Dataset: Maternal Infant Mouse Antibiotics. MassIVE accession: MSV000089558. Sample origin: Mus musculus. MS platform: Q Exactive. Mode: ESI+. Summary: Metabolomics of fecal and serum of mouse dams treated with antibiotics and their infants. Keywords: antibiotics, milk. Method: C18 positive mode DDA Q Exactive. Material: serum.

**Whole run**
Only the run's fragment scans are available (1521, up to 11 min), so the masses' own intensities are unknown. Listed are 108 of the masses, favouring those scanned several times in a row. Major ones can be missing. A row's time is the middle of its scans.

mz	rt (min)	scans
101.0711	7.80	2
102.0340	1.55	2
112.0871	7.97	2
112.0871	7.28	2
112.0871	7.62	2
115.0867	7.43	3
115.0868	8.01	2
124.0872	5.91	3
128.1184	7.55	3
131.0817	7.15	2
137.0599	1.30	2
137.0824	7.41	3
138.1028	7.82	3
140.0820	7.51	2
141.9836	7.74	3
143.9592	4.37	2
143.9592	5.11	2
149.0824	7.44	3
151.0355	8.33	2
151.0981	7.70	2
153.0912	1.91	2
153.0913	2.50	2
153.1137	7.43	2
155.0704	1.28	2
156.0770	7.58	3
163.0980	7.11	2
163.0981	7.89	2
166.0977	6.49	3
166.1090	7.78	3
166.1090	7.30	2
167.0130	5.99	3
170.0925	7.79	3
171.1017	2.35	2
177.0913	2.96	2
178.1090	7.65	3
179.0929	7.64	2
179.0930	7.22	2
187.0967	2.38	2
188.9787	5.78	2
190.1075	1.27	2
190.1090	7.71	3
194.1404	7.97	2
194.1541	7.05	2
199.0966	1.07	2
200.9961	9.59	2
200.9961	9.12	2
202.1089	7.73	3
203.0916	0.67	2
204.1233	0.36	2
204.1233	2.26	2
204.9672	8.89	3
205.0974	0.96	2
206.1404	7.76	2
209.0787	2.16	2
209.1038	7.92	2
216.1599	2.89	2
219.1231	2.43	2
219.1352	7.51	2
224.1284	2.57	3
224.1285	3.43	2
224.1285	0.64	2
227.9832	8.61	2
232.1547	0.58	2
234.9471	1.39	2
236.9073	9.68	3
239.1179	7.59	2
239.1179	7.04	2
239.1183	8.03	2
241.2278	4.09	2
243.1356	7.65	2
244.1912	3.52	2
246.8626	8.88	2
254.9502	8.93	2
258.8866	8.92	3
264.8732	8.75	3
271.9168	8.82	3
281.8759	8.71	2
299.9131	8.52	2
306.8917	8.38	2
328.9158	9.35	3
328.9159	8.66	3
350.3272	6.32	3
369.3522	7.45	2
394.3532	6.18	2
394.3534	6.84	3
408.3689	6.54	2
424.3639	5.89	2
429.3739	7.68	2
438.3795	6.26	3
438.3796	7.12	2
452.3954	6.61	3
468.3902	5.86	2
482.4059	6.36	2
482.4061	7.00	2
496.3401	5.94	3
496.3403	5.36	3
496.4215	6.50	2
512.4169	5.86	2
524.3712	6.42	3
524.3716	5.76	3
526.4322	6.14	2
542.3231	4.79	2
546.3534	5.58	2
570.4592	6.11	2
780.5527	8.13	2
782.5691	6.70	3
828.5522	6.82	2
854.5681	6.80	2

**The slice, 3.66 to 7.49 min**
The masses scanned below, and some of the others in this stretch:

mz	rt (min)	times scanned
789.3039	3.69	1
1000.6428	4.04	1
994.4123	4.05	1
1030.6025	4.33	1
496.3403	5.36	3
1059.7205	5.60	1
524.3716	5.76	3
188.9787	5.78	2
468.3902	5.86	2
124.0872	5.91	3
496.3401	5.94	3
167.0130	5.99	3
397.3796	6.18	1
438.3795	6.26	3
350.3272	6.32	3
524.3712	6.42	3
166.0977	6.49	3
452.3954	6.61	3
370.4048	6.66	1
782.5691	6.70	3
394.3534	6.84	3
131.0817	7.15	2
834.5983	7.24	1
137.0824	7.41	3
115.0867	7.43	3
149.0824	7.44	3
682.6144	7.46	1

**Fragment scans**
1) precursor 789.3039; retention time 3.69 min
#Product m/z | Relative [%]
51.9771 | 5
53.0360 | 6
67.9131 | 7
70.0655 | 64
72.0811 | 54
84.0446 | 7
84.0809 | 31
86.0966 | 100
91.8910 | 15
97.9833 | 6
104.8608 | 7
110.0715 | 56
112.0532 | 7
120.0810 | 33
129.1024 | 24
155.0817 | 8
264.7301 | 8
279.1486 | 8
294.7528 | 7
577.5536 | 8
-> By mass alone: 155.0817 C7H11N2O2+, 129.1024 C6H13N2O+, 120.0810 C8H10N+, 110.0715 C5H8N3+, 86.0966 C5H12N+, 84.0809 C5H10N+, 84.0446 C4H6NO+, 72.0811 C4H10N+, 70.0655 C4H8N+.

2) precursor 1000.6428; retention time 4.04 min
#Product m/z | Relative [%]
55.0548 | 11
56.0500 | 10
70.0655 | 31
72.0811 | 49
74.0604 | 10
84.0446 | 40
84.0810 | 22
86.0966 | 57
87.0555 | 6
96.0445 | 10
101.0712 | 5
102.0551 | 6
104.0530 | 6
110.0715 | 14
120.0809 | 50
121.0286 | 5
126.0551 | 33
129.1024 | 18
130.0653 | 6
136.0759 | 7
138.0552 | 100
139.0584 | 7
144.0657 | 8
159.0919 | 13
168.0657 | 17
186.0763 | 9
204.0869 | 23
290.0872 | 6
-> By mass alone: 168.0657 C8H10NO3+, 159.0919 C10H11N2+, 144.0657 C6H10NO3+, 138.0552 C7H8NO2+, 136.0759 C8H10NO+, 130.0653 C9H8N+, 129.1024 C6H13N2O+, 126.0551 C6H8NO2+, 120.0809 C8H10N+, 110.0715 C5H8N3+, 102.0551 C4H8NO2+, 101.0712 C4H9N2O+, 96.0445 C5H6NO+, 87.0555 C3H7N2O+, 86.0966 C5H12N+, 84.0810 C5H10N+, 84.0446 C4H6NO+, 74.0604 C3H8NO+, 72.0811 C4H10N+, 70.0655 C4H8N+, 56.0500 C3H6N+, 55.0548 C4H7+.

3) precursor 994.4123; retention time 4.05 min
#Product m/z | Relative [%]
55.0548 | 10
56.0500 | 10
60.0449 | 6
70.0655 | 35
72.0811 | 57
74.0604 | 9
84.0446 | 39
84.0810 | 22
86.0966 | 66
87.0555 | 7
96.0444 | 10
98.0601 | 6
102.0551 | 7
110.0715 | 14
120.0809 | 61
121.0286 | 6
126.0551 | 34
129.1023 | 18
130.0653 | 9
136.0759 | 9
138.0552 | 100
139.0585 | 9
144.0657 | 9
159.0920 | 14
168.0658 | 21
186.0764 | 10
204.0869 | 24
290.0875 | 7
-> By mass alone: 168.0658 C8H10NO3+, 159.0920 C10H11N2+, 144.0657 C6H10NO3+, 138.0552 C7H8NO2+, 136.0759 C8H10NO+, 130.0653 C9H8N+, 129.1023 C6H13N2O+, 126.0551 C6H8NO2+, 120.0809 C8H10N+, 110.0715 C5H8N3+, 102.0551 C4H8NO2+, 98.0601 C5H8NO+, 96.0444 C5H6NO+, 87.0555 C3H7N2O+, 86.0966 C5H12N+, 84.0810 C5H10N+, 84.0446 C4H6NO+, 74.0604 C3H8NO+, 72.0811 C4H10N+, 70.0655 C4H8N+, 60.0449 C2H6NO+, 56.0500 C3H6N+, 55.0548 C4H7+.

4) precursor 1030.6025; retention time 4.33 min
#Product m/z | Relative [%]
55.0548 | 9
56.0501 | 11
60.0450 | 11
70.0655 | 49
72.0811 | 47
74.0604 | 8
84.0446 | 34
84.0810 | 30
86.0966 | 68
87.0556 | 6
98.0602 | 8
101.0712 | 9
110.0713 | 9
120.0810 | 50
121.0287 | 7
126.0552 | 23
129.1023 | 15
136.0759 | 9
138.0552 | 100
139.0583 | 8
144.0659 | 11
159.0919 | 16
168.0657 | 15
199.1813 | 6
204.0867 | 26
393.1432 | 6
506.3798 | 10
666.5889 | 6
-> By mass alone: 168.0657 C8H10NO3+, 159.0919 C10H11N2+, 144.0659 C6H10NO3+, 138.0552 C7H8NO2+, 136.0759 C8H10NO+, 129.1023 C6H13N2O+, 126.0552 C6H8NO2+, 120.0810 C8H10N+, 110.0713 C5H8N3+, 101.0712 C4H9N2O+, 98.0602 C5H8NO+, 87.0556 C3H7N2O+, 86.0966 C5H12N+, 84.0810 C5H10N+, 84.0446 C4H6NO+, 74.0604 C3H8NO+, 72.0811 C4H10N+, 70.0655 C4H8N+, 60.0450 C2H6NO+, 56.0501 C3H6N+, 55.0548 C4H7+.

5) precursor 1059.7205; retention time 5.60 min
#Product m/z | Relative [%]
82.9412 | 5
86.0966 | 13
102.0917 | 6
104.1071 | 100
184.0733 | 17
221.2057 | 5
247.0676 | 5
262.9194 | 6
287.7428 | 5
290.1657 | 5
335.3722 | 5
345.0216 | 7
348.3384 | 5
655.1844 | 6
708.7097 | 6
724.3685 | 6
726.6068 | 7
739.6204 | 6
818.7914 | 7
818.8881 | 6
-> By mass alone: 104.1071 C5H14NO+, 102.0917 C5H12NO+, 86.0966 C5H12N+.

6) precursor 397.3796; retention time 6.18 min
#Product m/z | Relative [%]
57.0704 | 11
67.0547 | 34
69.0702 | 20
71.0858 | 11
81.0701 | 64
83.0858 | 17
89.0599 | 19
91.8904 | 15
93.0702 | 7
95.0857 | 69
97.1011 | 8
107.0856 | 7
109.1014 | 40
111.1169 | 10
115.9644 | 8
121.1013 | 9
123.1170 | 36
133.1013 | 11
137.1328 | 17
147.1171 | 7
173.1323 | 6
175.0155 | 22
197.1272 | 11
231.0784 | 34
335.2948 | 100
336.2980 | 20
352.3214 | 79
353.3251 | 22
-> Neutral losses: C2H7N to 352.3214. By mass alone: 173.1323 C13H17+, 147.1171 C11H15+, 137.1328 C10H17+, 133.1013 C10H13+, 123.1170 C9H15+, 121.1013 C9H13+, 111.1169 C8H15+, 109.1014 C8H13+, 107.0856 C8H11+, 97.1011 C7H13+, 95.0857 C7H11+, 93.0702 C7H9+, 89.0599 C4H9O2+, 83.0858 C6H11+, 81.0701 C6H9+, 71.0858 C5H11+, 69.0702 C5H9+, 67.0547 C5H7+, 57.0704 C4H9+. Candidate ion formulas, none certain: C24H49N2O2+, score 0.17.

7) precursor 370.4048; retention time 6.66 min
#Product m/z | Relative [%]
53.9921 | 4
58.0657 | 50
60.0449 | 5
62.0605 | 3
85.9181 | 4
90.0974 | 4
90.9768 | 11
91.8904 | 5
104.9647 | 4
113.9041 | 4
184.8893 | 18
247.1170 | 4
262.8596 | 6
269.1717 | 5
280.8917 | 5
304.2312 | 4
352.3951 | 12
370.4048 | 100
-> Ion formula probably C24H52NO+.
Peak assignments: 58.0657 C3H8N+ | 60.0449 C2H6NO+ | 62.0605 C2H8NO+ | 352.3951 C24H50N+ loss of H2O | 370.4048 C24H52NO+ precursor

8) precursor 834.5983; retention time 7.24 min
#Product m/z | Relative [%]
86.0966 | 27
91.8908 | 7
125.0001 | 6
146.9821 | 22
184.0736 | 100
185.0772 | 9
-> Likely the lipid PC 40:6 (C48H84NO8P, [M+H]+). Another ion of the same compound would help confirm this.
Peak assignments: 86.0966 C5H12N+ | 125.0001 C2H6O4P+ | 184.0736 C5H15NO4P+

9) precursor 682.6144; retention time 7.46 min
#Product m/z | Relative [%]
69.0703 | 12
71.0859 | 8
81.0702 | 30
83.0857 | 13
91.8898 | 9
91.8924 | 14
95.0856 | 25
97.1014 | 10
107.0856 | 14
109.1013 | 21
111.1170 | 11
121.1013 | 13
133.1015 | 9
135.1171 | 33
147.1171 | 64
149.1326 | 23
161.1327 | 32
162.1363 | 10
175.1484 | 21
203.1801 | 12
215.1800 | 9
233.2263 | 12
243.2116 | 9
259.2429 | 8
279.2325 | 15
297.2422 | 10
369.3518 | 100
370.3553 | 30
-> Likely the lipid CE 18:2;O (C45H76O3, [M+NH4]+).
Peak assignments: 69.0703 C5H9+ | 71.0859 C5H11+ | 81.0702 C6H9+ | 83.0857 C6H11+ | 95.0856 C7H11+ | 97.1014 C7H13+ | 107.0856 C8H11+ | 109.1013 C8H13+ | 111.1170 C8H15+ | 121.1013 C9H13+ | 133.1015 C10H13+ | 135.1171 C10H15+ | 147.1171 C11H15+ | 149.1326 C11H17+ | 161.1327 C12H17+ | 175.1484 C13H19+ | 203.1801 C15H23+ | 215.1800 C16H23+ | 233.2263 C17H29+ | 243.2116 C18H27+ | 259.2429 C19H31+ | 279.2325 C18H31O2+ | 297.2422 C18H33O3+ | 369.3518 C27H45+

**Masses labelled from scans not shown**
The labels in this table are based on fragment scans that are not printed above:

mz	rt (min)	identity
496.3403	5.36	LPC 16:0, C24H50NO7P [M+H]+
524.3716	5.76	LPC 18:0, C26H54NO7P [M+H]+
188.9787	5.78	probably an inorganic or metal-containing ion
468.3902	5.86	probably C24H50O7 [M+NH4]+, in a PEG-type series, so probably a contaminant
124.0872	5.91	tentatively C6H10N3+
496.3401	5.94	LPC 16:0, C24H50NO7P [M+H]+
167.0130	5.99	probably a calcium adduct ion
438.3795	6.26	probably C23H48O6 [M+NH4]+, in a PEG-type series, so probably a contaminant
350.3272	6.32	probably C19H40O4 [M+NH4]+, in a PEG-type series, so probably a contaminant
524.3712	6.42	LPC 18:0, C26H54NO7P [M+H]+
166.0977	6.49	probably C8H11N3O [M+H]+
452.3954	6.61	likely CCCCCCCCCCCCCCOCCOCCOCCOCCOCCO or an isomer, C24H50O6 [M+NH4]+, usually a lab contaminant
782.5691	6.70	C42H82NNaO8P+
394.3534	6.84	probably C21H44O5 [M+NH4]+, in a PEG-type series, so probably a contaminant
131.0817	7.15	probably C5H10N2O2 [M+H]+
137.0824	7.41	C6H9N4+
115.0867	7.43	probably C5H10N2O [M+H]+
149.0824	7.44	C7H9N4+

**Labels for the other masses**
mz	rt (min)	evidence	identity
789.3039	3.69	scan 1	no label
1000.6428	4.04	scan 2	no label
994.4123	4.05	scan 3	no label
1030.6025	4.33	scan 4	no label
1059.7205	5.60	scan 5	no label
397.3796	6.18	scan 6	no label
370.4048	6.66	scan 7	tentatively C24H52NO+
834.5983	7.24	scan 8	likely PC 40:6, C48H84NO8P [M+H]+
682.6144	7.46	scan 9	likely CE 18:2;O, C45H76O3 [M+NH4]+